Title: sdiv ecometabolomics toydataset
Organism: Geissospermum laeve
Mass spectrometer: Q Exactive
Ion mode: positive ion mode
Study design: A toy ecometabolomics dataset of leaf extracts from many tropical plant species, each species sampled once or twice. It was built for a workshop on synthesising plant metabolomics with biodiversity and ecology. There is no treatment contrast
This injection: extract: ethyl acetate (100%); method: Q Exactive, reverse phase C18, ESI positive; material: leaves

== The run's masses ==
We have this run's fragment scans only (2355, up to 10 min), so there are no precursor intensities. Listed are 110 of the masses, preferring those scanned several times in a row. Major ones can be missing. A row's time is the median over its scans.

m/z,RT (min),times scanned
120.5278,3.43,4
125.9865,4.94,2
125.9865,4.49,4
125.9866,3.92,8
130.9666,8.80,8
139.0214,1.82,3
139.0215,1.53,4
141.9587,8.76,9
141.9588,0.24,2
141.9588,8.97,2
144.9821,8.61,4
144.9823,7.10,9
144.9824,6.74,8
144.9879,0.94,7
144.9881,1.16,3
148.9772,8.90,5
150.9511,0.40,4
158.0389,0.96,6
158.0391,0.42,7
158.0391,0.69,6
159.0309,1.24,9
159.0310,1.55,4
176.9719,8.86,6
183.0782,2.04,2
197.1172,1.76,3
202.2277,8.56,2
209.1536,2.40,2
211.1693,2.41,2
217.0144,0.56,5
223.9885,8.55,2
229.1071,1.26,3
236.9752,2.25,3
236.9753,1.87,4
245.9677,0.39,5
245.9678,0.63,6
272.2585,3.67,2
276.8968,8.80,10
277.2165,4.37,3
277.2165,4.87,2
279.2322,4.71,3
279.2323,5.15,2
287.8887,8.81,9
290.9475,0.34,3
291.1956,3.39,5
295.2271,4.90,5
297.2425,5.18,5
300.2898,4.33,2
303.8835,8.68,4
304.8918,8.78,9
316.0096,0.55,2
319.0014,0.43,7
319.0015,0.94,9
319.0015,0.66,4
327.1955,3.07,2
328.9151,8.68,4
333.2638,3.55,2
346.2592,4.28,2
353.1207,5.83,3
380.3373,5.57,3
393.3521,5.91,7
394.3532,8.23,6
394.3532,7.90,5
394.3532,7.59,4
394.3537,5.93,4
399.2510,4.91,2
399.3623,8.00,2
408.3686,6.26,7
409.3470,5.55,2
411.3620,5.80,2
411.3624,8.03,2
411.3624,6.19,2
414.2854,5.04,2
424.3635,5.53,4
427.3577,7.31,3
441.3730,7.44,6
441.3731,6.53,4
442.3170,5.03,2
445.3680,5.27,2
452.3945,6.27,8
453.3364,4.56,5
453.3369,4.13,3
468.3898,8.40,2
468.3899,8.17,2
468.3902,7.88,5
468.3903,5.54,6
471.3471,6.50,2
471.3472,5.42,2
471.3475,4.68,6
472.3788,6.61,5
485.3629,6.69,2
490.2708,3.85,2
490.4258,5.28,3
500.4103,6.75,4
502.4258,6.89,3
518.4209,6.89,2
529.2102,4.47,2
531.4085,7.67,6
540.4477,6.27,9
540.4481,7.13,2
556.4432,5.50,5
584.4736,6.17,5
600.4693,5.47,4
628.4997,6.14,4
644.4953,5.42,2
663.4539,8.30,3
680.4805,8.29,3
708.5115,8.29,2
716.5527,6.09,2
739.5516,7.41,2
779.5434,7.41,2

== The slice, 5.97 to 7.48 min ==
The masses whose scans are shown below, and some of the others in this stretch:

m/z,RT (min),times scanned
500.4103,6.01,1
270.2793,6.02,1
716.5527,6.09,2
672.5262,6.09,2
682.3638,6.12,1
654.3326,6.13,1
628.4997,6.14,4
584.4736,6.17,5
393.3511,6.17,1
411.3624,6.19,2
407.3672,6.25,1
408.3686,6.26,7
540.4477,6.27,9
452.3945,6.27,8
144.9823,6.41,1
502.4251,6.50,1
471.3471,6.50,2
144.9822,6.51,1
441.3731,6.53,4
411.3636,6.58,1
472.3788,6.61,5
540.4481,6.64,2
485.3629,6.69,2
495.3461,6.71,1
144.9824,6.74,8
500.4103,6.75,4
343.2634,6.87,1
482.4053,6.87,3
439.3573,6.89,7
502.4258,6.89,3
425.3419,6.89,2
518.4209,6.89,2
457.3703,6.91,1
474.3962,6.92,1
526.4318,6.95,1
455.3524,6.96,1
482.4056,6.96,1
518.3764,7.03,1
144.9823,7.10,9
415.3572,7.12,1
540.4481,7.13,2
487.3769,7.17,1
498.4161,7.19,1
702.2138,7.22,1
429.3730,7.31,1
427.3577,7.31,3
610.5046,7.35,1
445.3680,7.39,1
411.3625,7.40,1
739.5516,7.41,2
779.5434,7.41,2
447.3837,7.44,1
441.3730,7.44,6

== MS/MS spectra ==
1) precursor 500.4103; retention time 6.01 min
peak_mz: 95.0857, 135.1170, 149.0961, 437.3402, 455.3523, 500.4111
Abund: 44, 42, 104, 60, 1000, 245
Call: Best ion formula, uncertain: C32H54NO3+.
Annotated peaks:
  95.0857: C7H11+
  135.1170: C10H15+
  149.0961: C10H13O+
  437.3402: C30H45O2+
  455.3523: C30H47O3+ loss of C2H7N
  500.4111: precursor

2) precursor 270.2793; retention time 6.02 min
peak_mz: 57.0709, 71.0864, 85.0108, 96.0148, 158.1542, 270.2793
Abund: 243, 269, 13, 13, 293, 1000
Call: Ion C17H36NO+, likely [M+H]+ of C17H35NO; structure open.
Possible structures for C17H35NO [M+H]+ (probability):
  N,N-bis(2-ethylhexyl)formamide, CCCCC(CC)CN(C=O)CC(CC)CCCC, p=28%
  N,N-dioctylformamide, CCCCCCCCN(C=O)CCCCCCCC, p=6%
  N-octylnonanamide, CCCCCCCCNC(=O)CCCCCCCC, p=4%
  none of these, p=62%
Annotated peaks:
  57.0709: C4H9+
  71.0864: C5H11+ loss of C12H25NO
  158.1542: C9H20NO+ loss of C8H16
  270.2793: precursor

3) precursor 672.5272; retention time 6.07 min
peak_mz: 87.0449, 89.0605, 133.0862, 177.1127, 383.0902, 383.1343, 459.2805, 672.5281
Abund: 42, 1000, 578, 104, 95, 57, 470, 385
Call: Ion C34H74NO11+, likely [M+NH4]+ of C34H70O11; structure open.
Possible structures for C34H70O11 [M+NH4]+ (probability):
  CCCCCCCCCCCCCCOCCOCCOCCOCCOCCOCCOCCOCCOCCOCCO, p=28%
  CCCCCCCCCCCCC(C)OCCOCCOCCOCCOCCOCCOCCOCCOCCOCCO (in silico), p=5%
  none of these, p=67%
Annotated peaks:
  87.0449: C4H7O2+
  89.0605: C4H9O2+
  133.0862: C6H13O3+
  177.1127: C8H17O4+
  459.2805: C20H43O11+
  672.5281: precursor

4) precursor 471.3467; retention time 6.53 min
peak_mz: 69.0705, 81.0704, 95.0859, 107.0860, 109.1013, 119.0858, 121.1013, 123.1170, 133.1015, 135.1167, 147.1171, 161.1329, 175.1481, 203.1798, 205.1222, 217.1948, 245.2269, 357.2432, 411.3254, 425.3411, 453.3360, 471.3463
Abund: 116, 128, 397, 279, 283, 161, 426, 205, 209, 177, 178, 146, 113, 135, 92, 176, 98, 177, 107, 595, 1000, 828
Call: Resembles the [M+H]+ spectrum of Ursolic acid (CC1CCC2(C(=O)O)CCC3(C)C(=CCC4C5(C)CCC(O)C(C)(C)C5CCC43C)C2C1C, m/z 457.3676); the precursor differs by +O -H2. Formula C30H46O4, [M+H]+. The link is tentative.
Annotated peaks:
  69.0705: C5H9+
  81.0704: C6H9+
  95.0859: C7H11+
  107.0860: C8H11+
  109.1013: C8H13+
  119.0858: C9H11+
  121.1013: C9H13+
  123.1170: C9H15+
  133.1015: C10H13+
  135.1167: C10H15+
  147.1171: C11H15+
  161.1329: C12H17+
  175.1481: C13H19+
  203.1798: C15H23+
  217.1948: C16H25+
  425.3411: C29H45O2+ loss of CH2O2
  453.3360: C30H45O3+ loss of H2O
  471.3463: precursor

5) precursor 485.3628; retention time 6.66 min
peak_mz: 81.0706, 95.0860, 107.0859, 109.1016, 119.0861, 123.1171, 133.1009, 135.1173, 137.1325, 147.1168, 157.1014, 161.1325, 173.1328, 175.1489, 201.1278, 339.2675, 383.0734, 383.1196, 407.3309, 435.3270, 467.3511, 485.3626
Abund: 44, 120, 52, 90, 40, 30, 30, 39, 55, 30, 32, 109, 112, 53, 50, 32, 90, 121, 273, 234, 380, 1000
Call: The ion is C31H49O4+.
Annotated peaks:
  81.0706: C6H9+
  95.0860: C7H11+
  107.0859: C8H11+
  109.1016: C8H13+
  119.0861: C9H11+
  123.1171: C9H15+
  133.1009: C10H13+
  135.1173: C10H15+
  137.1325: C10H17+
  147.1168: C11H15+
  157.1014: C12H13+
  161.1325: C12H17+
  173.1328: C13H17+
  175.1489: C13H19+
  201.1278: C14H17O+
  339.2675: C24H35O+ loss of C7H14O3
  407.3309: C29H43O+ loss of C2H6O3
  435.3270: C30H43O2+
  467.3511: C31H47O3+ loss of H2O
  485.3626: precursor

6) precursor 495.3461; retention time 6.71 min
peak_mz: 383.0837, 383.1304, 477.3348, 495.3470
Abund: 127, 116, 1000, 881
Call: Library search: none. Ranked ion formulas (unconfirmed): C32H47O4+ 0.79; C25H52O7P+ 0.19. Top candidate: [M+H]+ of C32H46O4. Mass differences fit H2O to 477.3348.

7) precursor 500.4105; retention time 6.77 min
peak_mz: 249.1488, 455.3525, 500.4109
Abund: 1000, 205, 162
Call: Precursor ion composition C32H54NO3+; no structure assigned.
Annotated peaks:
  249.1488: C15H21O3+
  455.3525: C30H47O3+ loss of C2H7N
  500.4109: precursor

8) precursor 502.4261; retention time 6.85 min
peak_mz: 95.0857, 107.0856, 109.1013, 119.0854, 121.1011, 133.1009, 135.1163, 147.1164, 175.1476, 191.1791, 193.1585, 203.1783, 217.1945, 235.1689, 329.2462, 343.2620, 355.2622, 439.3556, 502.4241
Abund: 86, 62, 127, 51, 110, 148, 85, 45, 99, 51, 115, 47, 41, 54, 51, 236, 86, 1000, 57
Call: Best ion formula, uncertain: C32H56NO3+.
Annotated peaks:
  95.0857: C7H11+
  107.0856: C8H11+
  109.1013: C8H13+
  119.0854: C9H11+
  121.1011: C9H13+
  133.1009: C10H13+
  135.1163: C10H15+
  147.1164: C11H15+
  175.1476: C13H19+
  191.1791: C14H23+
  193.1585: C13H21O+
  217.1945: C16H25+
  235.1689: C15H23O2+
  343.2620: C23H35O2+ loss of C9H21NO
  439.3556: C30H47O2+
  502.4241: precursor

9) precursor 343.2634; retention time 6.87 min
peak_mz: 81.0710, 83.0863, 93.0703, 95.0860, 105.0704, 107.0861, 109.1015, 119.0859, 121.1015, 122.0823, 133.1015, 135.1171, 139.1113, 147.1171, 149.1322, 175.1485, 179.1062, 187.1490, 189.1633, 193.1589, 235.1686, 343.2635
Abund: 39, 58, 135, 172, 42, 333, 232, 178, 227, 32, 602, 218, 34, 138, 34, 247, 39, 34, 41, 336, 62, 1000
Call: Best ion formula, uncertain: C23H35O2+.
Annotated peaks:
  81.0710: C6H9+
  83.0863: C6H11+
  93.0703: C7H9+
  95.0860: C7H11+
  105.0704: C8H9+
  107.0861: C8H11+
  109.1015: C8H13+
  119.0859: C9H11+
  121.1015: C9H13+
  133.1015: C10H13+
  135.1171: C10H15+
  139.1113: C9H15O+
  147.1171: C11H15+ loss of C12H20O2
  149.1322: C11H17+ loss of C12H18O2
  175.1485: C13H19+ loss of C10H16O2
  179.1062: C11H15O2+ loss of C12H20
  187.1490: C14H19+ loss of C9H16O2
  189.1633: C14H21+ loss of C9H14O2
  193.1589: C13H21O+ loss of C10H14O
  235.1686: C15H23O2+ loss of C8H12
  343.2635: precursor

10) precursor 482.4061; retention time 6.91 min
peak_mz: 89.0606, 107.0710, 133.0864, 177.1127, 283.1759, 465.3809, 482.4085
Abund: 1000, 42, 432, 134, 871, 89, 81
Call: Ion C25H56NO7+, likely [M+NH4]+ of C25H52O7; structure open.
Possible structures for C25H52O7 [M+NH4]+ (probability):
  CCCCCCCCCCCCCOCCOCCOCCOCCOCCOCCO, p=28%
  CCCCCCCCCCCC(C)OCCOCCOCCOCCOCCOCCO (in silico), p=6%
  none of these, p=66%
Annotated peaks:
  107.0710: C4H11O3+
  283.1759: C12H27O7+ loss of C13H29N
  465.3809: C25H53O7+ loss of NH3
  482.4085: precursor

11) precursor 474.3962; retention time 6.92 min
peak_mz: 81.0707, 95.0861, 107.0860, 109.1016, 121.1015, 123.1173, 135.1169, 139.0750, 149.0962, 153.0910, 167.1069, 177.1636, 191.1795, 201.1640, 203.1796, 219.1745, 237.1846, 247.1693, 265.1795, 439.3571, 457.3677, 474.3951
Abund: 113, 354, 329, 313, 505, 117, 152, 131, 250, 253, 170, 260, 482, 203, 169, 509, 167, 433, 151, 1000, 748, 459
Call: Best ion formula, uncertain: C30H52NO3+.
Possible structures for C30H48O3 [M+NH4]+ (probability):
  Bryonolic acid, CC1(C(=O)O)CCC2(C)CCC3(C)C4=C(CCC3(C)C2C1)C1(C)CCC(O)C(C)(C)C1CC4, p=7%
  Trametenolic acid, CC(C)=CCCC(C(=O)O)C1CCC2(C)C3=C(CCC12C)C1(C)CCC(O)C(C)(C)C1CC3, p=4%
  none of these, p=89%
Annotated peaks:
  81.0707: C6H9+
  95.0861: C7H11+
  107.0860: C8H11+
  109.1016: C8H13+
  121.1015: C9H13+
  123.1173: C9H15+
  135.1169: C10H15+
  139.0750: C8H11O2+
  149.0962: C10H13O+
  153.0910: C9H13O2+
  167.1069: C10H15O2+
  177.1636: C13H21+
  191.1795: C14H23+
  201.1640: C15H21+
  203.1796: C15H23+
  219.1745: C15H23O+
  237.1846: C15H25O2+
  247.1693: C16H23O2+
  265.1795: C16H25O3+
  439.3571: C30H47O2+ loss of H2O + NH3
  457.3677: C30H49O3+ loss of NH3
  474.3951: precursor

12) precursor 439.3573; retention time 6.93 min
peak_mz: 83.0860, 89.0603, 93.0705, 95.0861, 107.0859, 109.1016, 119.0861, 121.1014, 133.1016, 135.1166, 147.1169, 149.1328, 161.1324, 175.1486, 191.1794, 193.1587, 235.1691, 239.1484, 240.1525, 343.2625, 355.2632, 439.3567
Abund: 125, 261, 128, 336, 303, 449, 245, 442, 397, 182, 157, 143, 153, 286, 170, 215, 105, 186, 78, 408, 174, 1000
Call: The ion is C30H47O2+.
Annotated peaks:
  83.0860: C6H11+
  93.0705: C7H9+
  95.0861: C7H11+
  107.0859: C8H11+
  109.1016: C8H13+
  119.0861: C9H11+
  121.1014: C9H13+
  133.1016: C10H13+
  135.1166: C10H15+
  147.1169: C11H15+
  149.1328: C11H17+
  161.1324: C12H17+
  175.1486: C13H19+
  191.1794: C14H23+
  193.1587: C13H21O+
  235.1691: C15H23O2+
  343.2625: C23H35O2+ loss of C7H12
  355.2632: C24H35O2+ loss of C6H12
  439.3567: precursor

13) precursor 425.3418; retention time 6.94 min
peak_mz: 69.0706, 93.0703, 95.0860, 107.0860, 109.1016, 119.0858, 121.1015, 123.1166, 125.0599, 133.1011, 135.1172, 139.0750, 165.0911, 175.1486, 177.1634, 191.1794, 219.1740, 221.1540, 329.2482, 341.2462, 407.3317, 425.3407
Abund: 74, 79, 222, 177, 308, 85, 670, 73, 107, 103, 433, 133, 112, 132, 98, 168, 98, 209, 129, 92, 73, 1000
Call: Ion C29H45O2+, likely [M+H]+ of C29H44O2; structure open. This scan alone may not settle the call.
Possible structures for C29H44O2 [M+H]+ (probability):
  CCC(C=CC(C)C1CCC2C3=C(CCC21C)C1(C)CCC(O)CC1=CC3=O)C(C)C, p=20%
  CCC(C=CC(C)C1CCC2C3=CC(=O)C4CC(=O)CCC4(C)C3CCC21C)C(C)C (in silico), p=8%
  none of these, p=72%
Annotated peaks:
  69.0706: C5H9+
  93.0703: C7H9+
  95.0860: C7H11+
  107.0860: C8H11+
  109.1016: C8H13+
  119.0858: C9H11+
  121.1015: C9H13+
  123.1166: C9H15+
  125.0599: C7H9O2+
  133.1011: C10H13+
  135.1172: C10H15+
  139.0750: C8H11O2+
  165.0911: C10H13O2+
  175.1486: C13H19+
  177.1634: C13H21+
  191.1794: C14H23+
  219.1740: C15H23O+
  221.1540: C14H21O2+
  329.2482: C22H33O2+ loss of C7H12
  341.2462: C23H33O2+ loss of C6H12
  407.3317: C29H43O+ loss of H2O
  425.3407: precursor

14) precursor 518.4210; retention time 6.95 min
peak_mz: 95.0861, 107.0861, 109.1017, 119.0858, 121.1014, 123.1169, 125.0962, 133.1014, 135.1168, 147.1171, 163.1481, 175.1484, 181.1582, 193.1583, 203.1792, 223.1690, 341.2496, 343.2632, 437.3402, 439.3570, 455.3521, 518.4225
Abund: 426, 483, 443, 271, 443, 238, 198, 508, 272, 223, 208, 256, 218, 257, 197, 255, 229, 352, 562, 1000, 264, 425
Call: Ion C32H56NO4+, likely [M+NH4]+ of C32H52O4; structure open.
Annotated peaks:
  95.0861: C7H11+
  107.0861: C8H11+
  109.1017: C8H13+
  119.0858: C9H11+
  121.1014: C9H13+
  123.1169: C9H15+
  125.0962: C8H13O+
  133.1014: C10H13+
  135.1168: C10H15+
  147.1171: C11H15+
  163.1481: C12H19+
  175.1484: C13H19+
  181.1582: C12H21O+
  193.1583: C13H21O+
  203.1792: C15H23+
  223.1690: C14H23O2+
  343.2632: C23H35O2+ loss of C9H21NO2
  437.3402: C30H45O2+
  439.3570: C30H47O2+
  455.3521: C30H47O3+
  518.4225: precursor

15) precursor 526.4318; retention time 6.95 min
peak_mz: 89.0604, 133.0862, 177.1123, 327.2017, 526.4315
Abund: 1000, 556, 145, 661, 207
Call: Ion C27H60NO8+, likely [M+NH4]+ of C27H56O8; structure open.
Possible structures for C27H56O8 [M+NH4]+ (probability):
  CCCCCCCCCCCCCOCCOCCOCCOCCOCCOCCOCCO, p=19%
  CCCCCCCCCCCC(C)OCCOCCOCCOCCOCCOCCOCCO (in silico), p=10%
  none of these, p=71%
Annotated peaks:
  327.2017: C14H31O8+ loss of C13H29N
  526.4315: precursor

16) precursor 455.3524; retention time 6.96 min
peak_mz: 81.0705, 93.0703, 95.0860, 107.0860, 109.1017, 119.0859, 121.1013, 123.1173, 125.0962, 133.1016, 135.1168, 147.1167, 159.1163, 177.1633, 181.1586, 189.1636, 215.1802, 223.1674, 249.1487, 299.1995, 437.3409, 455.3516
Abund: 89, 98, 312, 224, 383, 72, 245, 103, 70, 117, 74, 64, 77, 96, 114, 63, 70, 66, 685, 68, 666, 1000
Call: The ion is C30H47O3+.
Annotated peaks:
  81.0705: C6H9+
  93.0703: C7H9+
  95.0860: C7H11+
  107.0860: C8H11+
  109.1017: C8H13+
  119.0859: C9H11+
  121.1013: C9H13+
  123.1173: C9H15+
  125.0962: C8H13O+
  133.1016: C10H13+
  135.1168: C10H15+
  147.1167: C11H15+
  159.1163: C12H15+
  177.1633: C13H21+
  181.1586: C12H21O+
  189.1636: C14H21+
  215.1802: C16H23+
  249.1487: C15H21O3+
  299.1995: C20H27O2+ loss of C10H20O
  437.3409: C30H45O2+ loss of H2O
  455.3516: precursor

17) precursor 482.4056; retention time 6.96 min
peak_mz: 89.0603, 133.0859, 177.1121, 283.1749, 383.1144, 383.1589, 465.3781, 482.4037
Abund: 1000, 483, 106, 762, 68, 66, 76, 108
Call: Ion C25H56NO7+, likely [M+NH4]+ of C25H52O7; structure open. Class: Organooxygen compounds.
Possible structures for C25H52O7 [M+NH4]+ (probability):
  CCCCCCCCCCCCCOCCOCCOCCOCCOCCOCCO, p=28%
  CCCCCCCCCCCC(C)OCCOCCOCCOCCOCCOCCO (in silico), p=6%
  none of these, p=66%
Annotated peaks:
  283.1749: C12H27O7+ loss of C13H29N
  465.3781: C25H53O7+ loss of NH3
  482.4037: precursor

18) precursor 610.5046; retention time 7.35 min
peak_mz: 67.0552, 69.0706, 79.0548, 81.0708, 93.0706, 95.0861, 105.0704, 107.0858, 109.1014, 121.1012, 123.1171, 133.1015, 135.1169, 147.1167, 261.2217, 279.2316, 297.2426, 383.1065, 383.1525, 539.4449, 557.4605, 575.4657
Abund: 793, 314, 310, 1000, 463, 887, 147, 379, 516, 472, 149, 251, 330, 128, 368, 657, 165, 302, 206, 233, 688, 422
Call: Best ion formula, uncertain: C36H68NO6+.
Annotated peaks:
  67.0552: C5H7+
  69.0706: C5H9+
  79.0548: C6H7+
  81.0708: C6H9+
  93.0706: C7H9+
  95.0861: C7H11+
  105.0704: C8H9+
  107.0858: C8H11+
  109.1014: C8H13+
  121.1012: C9H13+
  123.1171: C9H15+
  133.1015: C10H13+
  135.1169: C10H15+
  147.1167: C11H15+
  261.2217: C18H29O+
  279.2316: C18H31O2+
  297.2426: C18H33O3+
  539.4449: C36H59O3+
  557.4605: C36H61O4+ loss of 2 H2O + NH3
  575.4657: C36H63O5+ loss of H2O + NH3

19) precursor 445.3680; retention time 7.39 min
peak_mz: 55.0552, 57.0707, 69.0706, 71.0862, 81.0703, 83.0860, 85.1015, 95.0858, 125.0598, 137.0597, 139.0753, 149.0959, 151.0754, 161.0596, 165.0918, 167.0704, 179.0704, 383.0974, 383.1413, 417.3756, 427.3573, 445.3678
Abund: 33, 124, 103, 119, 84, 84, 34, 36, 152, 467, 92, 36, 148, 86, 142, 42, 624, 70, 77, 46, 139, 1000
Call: The ion is C29H49O3+. Class: Prenol lipids. This scan alone may not settle the call.
Annotated peaks:
  55.0552: C4H7+
  57.0707: C4H9+
  69.0706: C5H9+
  71.0862: C5H11+
  81.0703: C6H9+
  83.0860: C6H11+
  85.1015: C6H13+
  95.0858: C7H11+
  125.0598: C7H9O2+
  137.0597: C8H9O2+
  139.0753: C8H11O2+
  149.0959: C10H13O+
  151.0754: C9H11O2+
  161.0596: C10H9O2+
  165.0918: C10H13O2+
  167.0704: C9H11O3+
  179.0704: C10H11O3+
  417.3756: C28H49O2+ loss of CO
  427.3573: C29H47O2+ loss of H2O
  445.3678: precursor

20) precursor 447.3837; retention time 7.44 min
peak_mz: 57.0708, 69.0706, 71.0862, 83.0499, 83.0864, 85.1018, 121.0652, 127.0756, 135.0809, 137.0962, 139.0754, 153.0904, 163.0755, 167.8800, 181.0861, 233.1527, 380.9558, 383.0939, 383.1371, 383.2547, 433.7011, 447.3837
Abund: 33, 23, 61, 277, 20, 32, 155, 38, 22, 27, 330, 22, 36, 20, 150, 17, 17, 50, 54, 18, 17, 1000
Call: Ion C29H51O3+, likely [M+H]+ of C29H50O3; structure open.
Possible structures for C29H50O3 [M+H]+ (probability):
  CC1=C(C)C(=O)C2(CCC(C)CCCC(C)CCCC(C)CCCC(C)C)OC2(C)C1=O, p=18%
  CC1=C(C)C2=C(CCC(C)(CCCC(C)CCCC(C)CCCC(C)C)O2)C(C)(O)C1=O, p=12%
  CC1=C(C)C(C)(O)C(=O)C2=C1OC(C)(CCCC(C)CCCC(C)CCCC(C)C)CC2, p=7%
  none of these, p=63%
Annotated peaks:
  57.0708: C4H9+
  69.0706: C5H9+
  71.0862: C5H11+
  83.0499: C5H7O+
  83.0864: C6H11+
  85.1018: C6H13+
  121.0652: C8H9O+
  127.0756: C7H11O2+
  135.0809: C9H11O+
  137.0962: C9H13O+
  139.0754: C8H11O2+
  153.0904: C9H13O2+
  163.0755: C10H11O2+
  181.0861: C10H13O3+
  447.3837: precursor

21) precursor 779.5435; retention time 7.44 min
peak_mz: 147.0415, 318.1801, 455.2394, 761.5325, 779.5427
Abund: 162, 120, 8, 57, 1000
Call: Best ion formula, uncertain: C46H76NaO8+.
Annotated peaks:
  147.0415: C7H8NaO2+
  318.1801: C17H27NaO4+•
  455.2394: C25H36NaO6+
  761.5325: C46H74NaO7+ loss of H2O
  779.5427: precursor

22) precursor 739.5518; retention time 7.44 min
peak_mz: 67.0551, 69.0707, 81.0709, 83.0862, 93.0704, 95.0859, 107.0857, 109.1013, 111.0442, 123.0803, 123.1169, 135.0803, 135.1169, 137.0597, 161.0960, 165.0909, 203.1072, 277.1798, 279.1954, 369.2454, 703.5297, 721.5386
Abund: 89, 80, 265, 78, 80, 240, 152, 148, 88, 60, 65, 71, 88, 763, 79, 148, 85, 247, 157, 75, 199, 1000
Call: Best ion formula, uncertain: C46H75O7+.
Annotated peaks:
  67.0551: C5H7+
  69.0707: C5H9+
  81.0709: C6H9+
  83.0862: C6H11+
  93.0704: C7H9+
  95.0859: C7H11+
  107.0857: C8H11+
  109.1013: C8H13+
  111.0442: C6H7O2+
  123.0803: C8H11O+
  123.1169: C9H15+
  135.0803: C9H11O+
  135.1169: C10H15+
  137.0597: C8H9O2+
  161.0960: C11H13O+
  165.0909: C10H13O2+
  203.1072: C13H15O2+
  277.1798: C17H25O3+
  279.1954: C17H27O3+
  703.5297: C46H71O5+ loss of 2 H2O
  721.5386: C46H73O6+ loss of H2O

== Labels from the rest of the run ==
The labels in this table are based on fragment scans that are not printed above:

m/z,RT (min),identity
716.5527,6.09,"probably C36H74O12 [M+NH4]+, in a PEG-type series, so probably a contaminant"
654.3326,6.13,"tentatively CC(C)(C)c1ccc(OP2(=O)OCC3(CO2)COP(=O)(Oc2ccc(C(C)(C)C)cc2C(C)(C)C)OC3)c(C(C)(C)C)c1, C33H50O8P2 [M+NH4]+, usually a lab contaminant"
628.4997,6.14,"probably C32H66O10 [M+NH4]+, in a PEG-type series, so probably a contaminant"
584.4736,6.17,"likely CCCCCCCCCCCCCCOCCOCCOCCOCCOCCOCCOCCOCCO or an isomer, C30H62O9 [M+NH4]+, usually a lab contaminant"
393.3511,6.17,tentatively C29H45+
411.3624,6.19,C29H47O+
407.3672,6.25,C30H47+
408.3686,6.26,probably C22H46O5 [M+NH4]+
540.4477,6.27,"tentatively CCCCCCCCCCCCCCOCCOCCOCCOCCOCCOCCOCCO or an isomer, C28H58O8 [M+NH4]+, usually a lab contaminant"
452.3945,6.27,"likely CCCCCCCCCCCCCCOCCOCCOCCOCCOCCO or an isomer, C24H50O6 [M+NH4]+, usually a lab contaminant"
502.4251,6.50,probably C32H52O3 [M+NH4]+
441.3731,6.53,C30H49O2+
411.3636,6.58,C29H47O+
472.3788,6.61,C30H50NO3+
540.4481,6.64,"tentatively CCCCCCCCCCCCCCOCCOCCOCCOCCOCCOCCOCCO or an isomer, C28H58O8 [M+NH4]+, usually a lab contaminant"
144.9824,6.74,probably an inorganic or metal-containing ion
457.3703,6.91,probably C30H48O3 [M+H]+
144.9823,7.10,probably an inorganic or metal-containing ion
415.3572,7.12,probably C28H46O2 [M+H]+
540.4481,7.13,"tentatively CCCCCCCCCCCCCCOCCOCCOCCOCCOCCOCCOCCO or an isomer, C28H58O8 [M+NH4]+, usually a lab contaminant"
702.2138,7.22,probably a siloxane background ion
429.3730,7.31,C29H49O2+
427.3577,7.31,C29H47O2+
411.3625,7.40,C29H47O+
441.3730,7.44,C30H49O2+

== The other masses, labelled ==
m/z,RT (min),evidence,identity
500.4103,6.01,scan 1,tentatively C32H54NO3+
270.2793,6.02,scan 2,probably C17H35NO [M+H]+
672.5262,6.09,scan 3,"probably C34H70O11 [M+NH4]+, in a PEG-type series, so probably a contaminant"
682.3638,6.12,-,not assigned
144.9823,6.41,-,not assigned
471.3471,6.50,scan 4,probably C30H46O4 [M+H]+
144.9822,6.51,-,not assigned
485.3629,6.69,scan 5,C31H49O4+
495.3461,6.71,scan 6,not assigned
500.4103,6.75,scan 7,C32H54NO3+
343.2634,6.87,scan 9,tentatively C23H35O2+
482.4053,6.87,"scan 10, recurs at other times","probably C25H52O7 [M+NH4]+ (perhaps background, or a peak's tail)"
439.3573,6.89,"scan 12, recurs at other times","C30H47O2+ (perhaps background, or a peak's tail)"
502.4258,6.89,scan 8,tentatively C32H56NO3+
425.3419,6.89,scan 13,probably C29H44O2 [M+H]+
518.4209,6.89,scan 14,probably C32H52O4 [M+NH4]+
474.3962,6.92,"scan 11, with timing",probably [M+NH4]+ of the molecule that gives 457.3703 (C30H48O3)
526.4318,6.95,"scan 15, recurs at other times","probably C27H56O8 [M+NH4]+ (perhaps background, or a peak's tail)"
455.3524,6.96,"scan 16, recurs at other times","C30H47O3+ (perhaps background, or a peak's tail)"
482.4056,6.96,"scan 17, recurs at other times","probably C25H52O7 [M+NH4]+ (perhaps background, or a peak's tail)"
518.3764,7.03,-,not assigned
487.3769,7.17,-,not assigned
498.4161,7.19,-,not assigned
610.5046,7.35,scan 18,tentatively C36H68NO6+
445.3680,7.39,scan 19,probably C29H49O3+
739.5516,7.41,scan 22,tentatively C46H75O7+
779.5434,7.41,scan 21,tentatively C46H76NaO8+
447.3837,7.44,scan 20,probably C29H50O3 [M+H]+

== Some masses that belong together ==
- At 6.91 min, 2 masses probably come from one molecule, C30H48O3: 457.3703 [M+H]+ and 474.3962 [M+NH4]+.